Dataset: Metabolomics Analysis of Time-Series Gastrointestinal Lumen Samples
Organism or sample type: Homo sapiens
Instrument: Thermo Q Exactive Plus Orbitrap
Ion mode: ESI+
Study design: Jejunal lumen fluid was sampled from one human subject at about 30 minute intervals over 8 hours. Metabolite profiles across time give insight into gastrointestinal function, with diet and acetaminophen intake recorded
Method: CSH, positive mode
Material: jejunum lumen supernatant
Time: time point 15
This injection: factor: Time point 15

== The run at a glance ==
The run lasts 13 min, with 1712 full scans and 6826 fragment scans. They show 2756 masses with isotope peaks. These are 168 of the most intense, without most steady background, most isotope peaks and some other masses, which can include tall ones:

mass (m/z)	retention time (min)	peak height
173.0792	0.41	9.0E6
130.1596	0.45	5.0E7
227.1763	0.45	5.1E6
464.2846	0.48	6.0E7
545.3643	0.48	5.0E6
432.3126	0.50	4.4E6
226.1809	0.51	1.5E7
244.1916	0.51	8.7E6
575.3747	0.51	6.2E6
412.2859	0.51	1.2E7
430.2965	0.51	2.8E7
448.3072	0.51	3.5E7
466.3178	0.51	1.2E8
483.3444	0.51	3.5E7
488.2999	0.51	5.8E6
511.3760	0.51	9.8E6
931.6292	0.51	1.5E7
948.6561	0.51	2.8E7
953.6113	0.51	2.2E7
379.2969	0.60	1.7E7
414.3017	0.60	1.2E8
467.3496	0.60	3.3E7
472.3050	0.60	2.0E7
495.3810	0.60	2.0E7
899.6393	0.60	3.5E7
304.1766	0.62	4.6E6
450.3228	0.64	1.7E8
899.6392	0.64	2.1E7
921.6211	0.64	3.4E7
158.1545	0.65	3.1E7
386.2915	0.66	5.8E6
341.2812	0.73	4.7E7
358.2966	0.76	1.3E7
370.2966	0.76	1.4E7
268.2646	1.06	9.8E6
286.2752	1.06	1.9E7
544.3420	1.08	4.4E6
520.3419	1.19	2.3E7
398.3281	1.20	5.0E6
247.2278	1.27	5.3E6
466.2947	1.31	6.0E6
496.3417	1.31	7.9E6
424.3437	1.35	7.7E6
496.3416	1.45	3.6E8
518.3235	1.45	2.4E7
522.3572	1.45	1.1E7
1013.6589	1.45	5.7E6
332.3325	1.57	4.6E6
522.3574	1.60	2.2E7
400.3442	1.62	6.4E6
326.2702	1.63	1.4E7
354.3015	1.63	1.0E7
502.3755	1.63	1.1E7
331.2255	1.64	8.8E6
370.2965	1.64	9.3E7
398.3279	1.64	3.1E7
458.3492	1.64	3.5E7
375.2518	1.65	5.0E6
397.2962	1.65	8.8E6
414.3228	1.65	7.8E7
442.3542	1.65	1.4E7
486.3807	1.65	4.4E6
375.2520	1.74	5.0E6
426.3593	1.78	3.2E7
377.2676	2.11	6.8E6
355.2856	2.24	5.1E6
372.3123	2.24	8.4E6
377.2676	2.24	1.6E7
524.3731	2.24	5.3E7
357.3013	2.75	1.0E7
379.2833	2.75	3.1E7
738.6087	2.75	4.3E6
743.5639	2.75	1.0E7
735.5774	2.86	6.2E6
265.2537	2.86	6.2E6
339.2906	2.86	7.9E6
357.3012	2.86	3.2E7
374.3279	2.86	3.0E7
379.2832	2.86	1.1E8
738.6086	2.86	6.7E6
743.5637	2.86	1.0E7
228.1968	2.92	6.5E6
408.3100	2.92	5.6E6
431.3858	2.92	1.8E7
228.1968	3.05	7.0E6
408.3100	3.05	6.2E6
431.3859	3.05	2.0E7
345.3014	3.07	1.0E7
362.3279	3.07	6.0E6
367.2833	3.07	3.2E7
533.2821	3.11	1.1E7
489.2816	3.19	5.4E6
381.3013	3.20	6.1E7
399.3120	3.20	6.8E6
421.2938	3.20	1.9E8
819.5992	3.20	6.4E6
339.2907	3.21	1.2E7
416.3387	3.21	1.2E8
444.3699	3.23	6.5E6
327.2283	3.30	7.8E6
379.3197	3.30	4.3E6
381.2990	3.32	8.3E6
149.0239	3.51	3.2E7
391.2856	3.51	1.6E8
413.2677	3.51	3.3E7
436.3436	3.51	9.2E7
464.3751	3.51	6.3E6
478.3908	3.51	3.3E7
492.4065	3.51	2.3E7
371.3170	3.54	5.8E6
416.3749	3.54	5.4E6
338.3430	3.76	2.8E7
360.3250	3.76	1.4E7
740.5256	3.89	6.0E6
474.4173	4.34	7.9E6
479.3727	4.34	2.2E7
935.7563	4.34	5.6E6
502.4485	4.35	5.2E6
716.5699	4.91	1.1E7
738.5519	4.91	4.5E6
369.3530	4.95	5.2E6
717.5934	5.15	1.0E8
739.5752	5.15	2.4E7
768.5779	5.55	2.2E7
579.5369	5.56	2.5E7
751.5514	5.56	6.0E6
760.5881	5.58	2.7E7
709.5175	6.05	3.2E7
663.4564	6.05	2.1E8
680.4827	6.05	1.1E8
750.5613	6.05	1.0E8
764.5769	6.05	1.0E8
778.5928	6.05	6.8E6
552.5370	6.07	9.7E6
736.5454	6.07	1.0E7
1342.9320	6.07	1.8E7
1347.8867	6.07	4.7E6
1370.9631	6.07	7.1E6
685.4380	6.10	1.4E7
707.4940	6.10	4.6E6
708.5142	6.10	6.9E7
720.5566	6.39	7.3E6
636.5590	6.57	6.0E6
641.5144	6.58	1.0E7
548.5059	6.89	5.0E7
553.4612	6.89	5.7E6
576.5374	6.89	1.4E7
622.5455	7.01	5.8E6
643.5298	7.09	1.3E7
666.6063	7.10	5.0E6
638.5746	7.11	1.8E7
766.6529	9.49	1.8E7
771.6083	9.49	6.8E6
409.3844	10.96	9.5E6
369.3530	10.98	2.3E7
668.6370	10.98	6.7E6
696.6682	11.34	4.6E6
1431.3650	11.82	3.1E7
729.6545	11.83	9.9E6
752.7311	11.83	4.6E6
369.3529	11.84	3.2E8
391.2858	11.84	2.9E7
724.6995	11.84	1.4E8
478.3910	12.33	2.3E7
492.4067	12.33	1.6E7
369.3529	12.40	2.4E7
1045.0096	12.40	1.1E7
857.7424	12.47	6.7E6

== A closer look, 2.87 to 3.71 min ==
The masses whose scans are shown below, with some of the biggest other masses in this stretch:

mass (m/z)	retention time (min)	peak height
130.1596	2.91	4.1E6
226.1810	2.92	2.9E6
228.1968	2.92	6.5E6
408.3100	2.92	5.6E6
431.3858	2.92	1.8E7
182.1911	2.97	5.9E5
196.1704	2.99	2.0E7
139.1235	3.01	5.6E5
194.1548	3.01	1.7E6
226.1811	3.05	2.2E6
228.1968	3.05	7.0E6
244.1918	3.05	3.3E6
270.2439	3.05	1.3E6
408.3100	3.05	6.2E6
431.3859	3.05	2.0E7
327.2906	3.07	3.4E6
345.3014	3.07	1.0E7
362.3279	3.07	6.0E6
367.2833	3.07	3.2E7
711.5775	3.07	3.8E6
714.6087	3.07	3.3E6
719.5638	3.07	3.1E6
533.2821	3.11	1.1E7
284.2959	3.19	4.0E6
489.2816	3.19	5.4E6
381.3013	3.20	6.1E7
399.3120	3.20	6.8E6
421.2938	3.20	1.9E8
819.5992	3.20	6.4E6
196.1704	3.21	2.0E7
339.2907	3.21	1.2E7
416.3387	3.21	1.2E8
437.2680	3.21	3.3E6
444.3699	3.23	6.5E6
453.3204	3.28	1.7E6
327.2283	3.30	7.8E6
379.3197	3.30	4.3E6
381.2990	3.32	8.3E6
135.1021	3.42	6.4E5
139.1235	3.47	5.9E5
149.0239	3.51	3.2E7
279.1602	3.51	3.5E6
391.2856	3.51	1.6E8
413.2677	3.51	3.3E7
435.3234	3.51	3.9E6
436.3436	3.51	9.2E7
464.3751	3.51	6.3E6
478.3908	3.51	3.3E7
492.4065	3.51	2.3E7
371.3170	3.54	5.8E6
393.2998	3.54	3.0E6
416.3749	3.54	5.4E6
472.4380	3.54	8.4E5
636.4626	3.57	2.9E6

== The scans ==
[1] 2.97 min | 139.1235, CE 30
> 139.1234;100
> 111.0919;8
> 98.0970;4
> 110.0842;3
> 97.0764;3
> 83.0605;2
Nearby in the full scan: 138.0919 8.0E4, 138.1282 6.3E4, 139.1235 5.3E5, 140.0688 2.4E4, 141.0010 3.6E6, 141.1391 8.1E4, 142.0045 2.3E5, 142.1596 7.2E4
Composition C8H15N2+; not identified further.

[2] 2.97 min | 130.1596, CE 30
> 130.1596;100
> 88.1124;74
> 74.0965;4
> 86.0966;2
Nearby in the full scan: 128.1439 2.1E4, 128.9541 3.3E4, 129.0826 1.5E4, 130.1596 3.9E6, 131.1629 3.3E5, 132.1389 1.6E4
Composition C8H20N+; not identified further.

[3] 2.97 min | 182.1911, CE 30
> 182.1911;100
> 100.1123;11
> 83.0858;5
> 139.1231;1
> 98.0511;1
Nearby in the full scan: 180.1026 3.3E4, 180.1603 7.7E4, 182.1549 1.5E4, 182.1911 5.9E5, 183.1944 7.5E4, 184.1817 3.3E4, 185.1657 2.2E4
Composition C12H24N+; not identified further.

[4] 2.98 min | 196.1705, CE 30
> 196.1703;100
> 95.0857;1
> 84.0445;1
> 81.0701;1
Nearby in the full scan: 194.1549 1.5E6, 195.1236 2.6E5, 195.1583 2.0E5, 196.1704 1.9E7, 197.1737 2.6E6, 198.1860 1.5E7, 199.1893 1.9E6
Composition C12H22NO+; not identified further.

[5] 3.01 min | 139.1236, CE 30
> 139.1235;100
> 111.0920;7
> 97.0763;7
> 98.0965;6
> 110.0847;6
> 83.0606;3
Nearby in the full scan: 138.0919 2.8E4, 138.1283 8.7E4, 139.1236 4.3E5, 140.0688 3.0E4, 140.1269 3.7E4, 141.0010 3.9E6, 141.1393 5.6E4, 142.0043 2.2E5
Composition C8H15N2+; not identified further.

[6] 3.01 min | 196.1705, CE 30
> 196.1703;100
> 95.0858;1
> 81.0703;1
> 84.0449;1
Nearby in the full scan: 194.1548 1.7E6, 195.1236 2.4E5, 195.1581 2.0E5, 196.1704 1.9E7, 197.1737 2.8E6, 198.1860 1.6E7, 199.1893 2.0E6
Composition C12H22NO+; not identified further.

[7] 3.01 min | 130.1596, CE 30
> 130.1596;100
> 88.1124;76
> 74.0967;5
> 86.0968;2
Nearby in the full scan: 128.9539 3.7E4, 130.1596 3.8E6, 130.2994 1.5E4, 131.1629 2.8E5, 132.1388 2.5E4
Composition C8H20N+; not identified further. Likely class: Organonitrogen compounds.

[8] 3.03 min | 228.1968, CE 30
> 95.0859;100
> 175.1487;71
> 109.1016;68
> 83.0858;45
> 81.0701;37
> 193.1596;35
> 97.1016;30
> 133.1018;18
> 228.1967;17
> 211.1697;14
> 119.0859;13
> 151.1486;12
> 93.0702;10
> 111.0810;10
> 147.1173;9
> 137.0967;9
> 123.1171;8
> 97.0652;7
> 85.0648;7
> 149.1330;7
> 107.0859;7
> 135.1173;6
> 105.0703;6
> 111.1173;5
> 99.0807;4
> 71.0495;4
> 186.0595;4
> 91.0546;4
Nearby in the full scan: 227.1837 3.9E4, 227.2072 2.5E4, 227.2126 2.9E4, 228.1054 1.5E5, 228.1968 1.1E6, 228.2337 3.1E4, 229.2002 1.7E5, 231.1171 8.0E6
Composition C13H26NO2+; not identified further.

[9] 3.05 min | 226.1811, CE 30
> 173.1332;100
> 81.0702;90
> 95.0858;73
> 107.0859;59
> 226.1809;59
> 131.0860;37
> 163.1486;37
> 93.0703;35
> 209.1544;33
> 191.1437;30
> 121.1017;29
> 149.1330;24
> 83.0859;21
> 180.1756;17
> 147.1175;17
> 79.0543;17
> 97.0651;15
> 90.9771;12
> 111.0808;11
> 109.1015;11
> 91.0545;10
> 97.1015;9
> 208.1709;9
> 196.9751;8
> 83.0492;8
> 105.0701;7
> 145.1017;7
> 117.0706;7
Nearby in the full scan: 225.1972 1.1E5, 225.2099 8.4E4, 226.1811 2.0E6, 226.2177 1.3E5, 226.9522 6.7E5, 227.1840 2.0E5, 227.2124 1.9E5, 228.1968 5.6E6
Level 3: related to the [M+H-H2O]+ ion of Brassylic acid, O=C(O)CCCCCCCCCCCC(=O)O, with +HN -O (-0.9840 Da). That gives C13H24NO2+. Most simply O replaced by NH (such as acid to amide), position undetermined. The scaffold is a hypothesis.

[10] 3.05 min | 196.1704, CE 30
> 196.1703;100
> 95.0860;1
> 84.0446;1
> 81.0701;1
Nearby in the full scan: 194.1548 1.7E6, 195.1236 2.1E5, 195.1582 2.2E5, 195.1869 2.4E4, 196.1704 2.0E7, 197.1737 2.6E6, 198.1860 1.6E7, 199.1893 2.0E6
Composition C12H22NO+; not identified further.

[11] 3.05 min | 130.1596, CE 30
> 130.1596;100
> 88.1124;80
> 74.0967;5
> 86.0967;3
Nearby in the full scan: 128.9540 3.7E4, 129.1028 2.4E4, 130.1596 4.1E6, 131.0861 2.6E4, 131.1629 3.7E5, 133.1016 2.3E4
Composition C8H20N+; not identified further.

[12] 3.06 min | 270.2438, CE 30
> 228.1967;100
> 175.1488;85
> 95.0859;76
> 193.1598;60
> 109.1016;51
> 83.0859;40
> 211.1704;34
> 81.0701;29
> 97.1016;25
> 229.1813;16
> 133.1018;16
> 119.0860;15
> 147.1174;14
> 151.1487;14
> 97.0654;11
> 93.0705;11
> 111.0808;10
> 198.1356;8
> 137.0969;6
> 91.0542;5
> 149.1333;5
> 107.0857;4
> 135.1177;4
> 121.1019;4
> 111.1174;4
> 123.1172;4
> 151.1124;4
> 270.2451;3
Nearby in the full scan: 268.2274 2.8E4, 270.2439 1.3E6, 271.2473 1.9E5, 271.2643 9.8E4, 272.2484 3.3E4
Composition C16H32NO2+; not identified further.

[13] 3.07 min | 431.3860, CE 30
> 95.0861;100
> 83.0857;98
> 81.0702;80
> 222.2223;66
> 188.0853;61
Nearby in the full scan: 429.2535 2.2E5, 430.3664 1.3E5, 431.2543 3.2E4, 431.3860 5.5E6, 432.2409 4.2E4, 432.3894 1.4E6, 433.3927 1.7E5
Formula only (level 4): ion C24H51N2O4+; adduct uncertain.

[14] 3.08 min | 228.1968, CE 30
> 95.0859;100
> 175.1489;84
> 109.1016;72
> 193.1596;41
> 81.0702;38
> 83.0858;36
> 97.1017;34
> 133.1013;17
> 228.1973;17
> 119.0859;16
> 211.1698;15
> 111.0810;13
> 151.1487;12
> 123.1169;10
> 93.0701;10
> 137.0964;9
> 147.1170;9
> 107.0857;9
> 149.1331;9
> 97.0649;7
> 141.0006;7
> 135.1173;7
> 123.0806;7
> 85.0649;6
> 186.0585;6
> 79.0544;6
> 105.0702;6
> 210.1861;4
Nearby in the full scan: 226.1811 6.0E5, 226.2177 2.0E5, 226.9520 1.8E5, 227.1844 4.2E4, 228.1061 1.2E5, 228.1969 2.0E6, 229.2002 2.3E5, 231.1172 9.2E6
Composition C13H26NO2+; not identified further. Likely class: Fatty Acyls.

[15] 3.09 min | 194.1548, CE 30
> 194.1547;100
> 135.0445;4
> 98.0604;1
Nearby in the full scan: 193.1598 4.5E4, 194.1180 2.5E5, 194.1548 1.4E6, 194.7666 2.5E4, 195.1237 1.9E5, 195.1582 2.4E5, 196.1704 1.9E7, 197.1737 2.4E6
Composition C12H20NO+; not identified further. May be an in-source fragment.

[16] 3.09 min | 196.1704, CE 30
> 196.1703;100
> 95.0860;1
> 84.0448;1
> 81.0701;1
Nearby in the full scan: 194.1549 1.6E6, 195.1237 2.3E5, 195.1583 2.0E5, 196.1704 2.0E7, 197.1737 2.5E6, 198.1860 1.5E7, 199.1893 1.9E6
Composition C12H22NO+; not identified further.

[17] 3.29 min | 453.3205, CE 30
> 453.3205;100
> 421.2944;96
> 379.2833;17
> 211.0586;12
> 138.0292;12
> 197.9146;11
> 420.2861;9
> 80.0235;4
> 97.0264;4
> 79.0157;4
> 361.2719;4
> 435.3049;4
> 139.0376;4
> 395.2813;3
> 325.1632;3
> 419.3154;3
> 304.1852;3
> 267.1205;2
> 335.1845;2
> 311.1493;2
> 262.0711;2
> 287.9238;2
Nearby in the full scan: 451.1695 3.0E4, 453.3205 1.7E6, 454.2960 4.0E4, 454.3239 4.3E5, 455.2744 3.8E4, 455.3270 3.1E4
Mass differences fit CH4O to 421.2944. Tentative formulas, best first: C24H46NaO6+, score 0.15.

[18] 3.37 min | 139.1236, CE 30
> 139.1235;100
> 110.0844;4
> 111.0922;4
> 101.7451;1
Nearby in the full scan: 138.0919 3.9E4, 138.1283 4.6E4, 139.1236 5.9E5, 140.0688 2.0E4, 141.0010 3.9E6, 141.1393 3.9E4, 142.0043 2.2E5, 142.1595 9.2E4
Mass differences fit C2H4 to 111.0922. Composition C8H15N2+; not identified further. This scan alone may not settle the call.

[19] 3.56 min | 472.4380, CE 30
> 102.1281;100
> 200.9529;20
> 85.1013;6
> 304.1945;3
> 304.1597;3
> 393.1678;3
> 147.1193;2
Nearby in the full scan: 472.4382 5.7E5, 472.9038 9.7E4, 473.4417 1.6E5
Fragments with one fitting formula: 102.1281 C6H16N+, 85.1013 C6H13+. Tentative formulas, best first: C28H58NO4+, score 0.81.

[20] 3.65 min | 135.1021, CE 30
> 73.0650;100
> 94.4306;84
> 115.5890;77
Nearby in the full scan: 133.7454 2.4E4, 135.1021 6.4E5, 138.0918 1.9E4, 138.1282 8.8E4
Composition C6H15O3+; not identified further. This scan alone may not settle the call. Some main peaks are unassigned, so the spectrum may be mixed.

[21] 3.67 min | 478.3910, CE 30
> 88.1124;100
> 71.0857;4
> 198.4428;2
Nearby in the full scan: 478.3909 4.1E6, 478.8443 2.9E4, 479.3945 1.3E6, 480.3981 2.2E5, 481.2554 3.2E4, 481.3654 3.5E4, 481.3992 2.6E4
Best ion formula, uncertain: C29H52NO4+.

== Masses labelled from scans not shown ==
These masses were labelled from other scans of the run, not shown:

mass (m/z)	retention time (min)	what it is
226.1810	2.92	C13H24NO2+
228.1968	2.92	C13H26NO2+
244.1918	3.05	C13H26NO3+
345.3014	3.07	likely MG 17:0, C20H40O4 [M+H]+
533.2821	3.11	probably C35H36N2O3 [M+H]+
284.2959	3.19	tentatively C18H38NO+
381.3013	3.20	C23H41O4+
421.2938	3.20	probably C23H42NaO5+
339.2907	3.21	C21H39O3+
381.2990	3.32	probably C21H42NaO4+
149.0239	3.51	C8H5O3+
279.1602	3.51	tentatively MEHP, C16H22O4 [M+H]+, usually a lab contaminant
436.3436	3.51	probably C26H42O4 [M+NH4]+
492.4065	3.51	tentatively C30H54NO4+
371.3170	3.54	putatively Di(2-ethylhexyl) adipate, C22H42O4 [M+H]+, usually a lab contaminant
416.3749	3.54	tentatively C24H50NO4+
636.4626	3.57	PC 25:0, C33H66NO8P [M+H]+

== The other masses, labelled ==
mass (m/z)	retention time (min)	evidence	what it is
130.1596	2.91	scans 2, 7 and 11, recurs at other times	C8H20N+ (perhaps background, or a peak's tail)
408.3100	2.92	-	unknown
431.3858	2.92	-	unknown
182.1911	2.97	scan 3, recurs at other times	C12H24N+ (perhaps background, or a peak's tail)
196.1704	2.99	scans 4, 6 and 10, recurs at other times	C12H22NO+ (perhaps background, or a peak's tail)
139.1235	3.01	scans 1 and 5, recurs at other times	C8H15N2+ (perhaps background, or a peak's tail)
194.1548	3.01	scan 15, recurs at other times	probably C12H20NO+ (perhaps background, or a peak's tail)
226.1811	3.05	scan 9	C13H24NO2+
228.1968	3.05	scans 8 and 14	C13H26NO2+
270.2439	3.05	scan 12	C16H32NO2+
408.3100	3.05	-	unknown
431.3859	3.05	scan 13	C24H51N2O4+
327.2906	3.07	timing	probably [M+H-H2O]+ of the molecule that gives 345.3014 (likely MG 17:0)
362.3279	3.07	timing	probably [M+NH4]+ of the molecule that gives 345.3014 (likely MG 17:0)
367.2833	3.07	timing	probably [M+Na]+ of the molecule that gives 345.3014 (likely MG 17:0)
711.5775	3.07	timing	probably [2M+Na]+ of the molecule that gives 345.3014 (likely MG 17:0)
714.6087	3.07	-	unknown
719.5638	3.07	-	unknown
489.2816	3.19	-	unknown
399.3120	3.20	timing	probably [M+H]+ of the molecule that gives 421.2938 (C23H42O5)
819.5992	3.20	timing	probably [2M+Na]+ of the molecule that gives 421.2938 (C23H42O5)
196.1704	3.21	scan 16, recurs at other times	C12H22NO+ (perhaps background, or a peak's tail)
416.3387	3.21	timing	probably [M+NH4]+ of the molecule that gives 421.2938 (C23H42O5)
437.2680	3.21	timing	probably [M+K]+ of the molecule that gives 421.2938 (C23H42O5)
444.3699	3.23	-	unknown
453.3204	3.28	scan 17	unknown
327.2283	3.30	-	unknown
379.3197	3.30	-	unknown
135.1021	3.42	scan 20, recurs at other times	probably C6H15O3+ (the spectrum may be mixed) (perhaps background, or a peak's tail)
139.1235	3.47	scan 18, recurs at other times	probably C8H15N2+ (perhaps background, or a peak's tail)
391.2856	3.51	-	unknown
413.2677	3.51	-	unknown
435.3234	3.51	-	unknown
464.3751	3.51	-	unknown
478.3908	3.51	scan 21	tentatively C29H52NO4+
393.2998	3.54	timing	probably [M+Na]+ of the molecule that gives 371.3170 (putatively Di(2-ethylhexyl) adipate), usually a lab contaminant
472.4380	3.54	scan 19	unknown

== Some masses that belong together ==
- At 3.07 min, 5 masses probably come from one molecule, likely MG 17:0 (C20H40O4): 345.3014 [M+H]+, 367.2833 [M+Na]+, 362.3279 [M+NH4]+, 327.2906 [M+H-H2O]+ and 711.5775 [2M+Na]+.
- At 3.20 min, 5 masses probably come from one molecule, C23H42O5: 421.2938 [M+Na]+, 399.3120 [M+H]+, 416.3387 [M+NH4]+, 437.2680 [M+K]+ and 819.5992 [2M+Na]+.
- At 3.54 min, 2 masses probably come from one molecule, putatively Di(2-ethylhexyl) adipate (C22H42O4), usually a lab contaminant: 371.3170 [M+H]+ and 393.2998 [M+Na]+.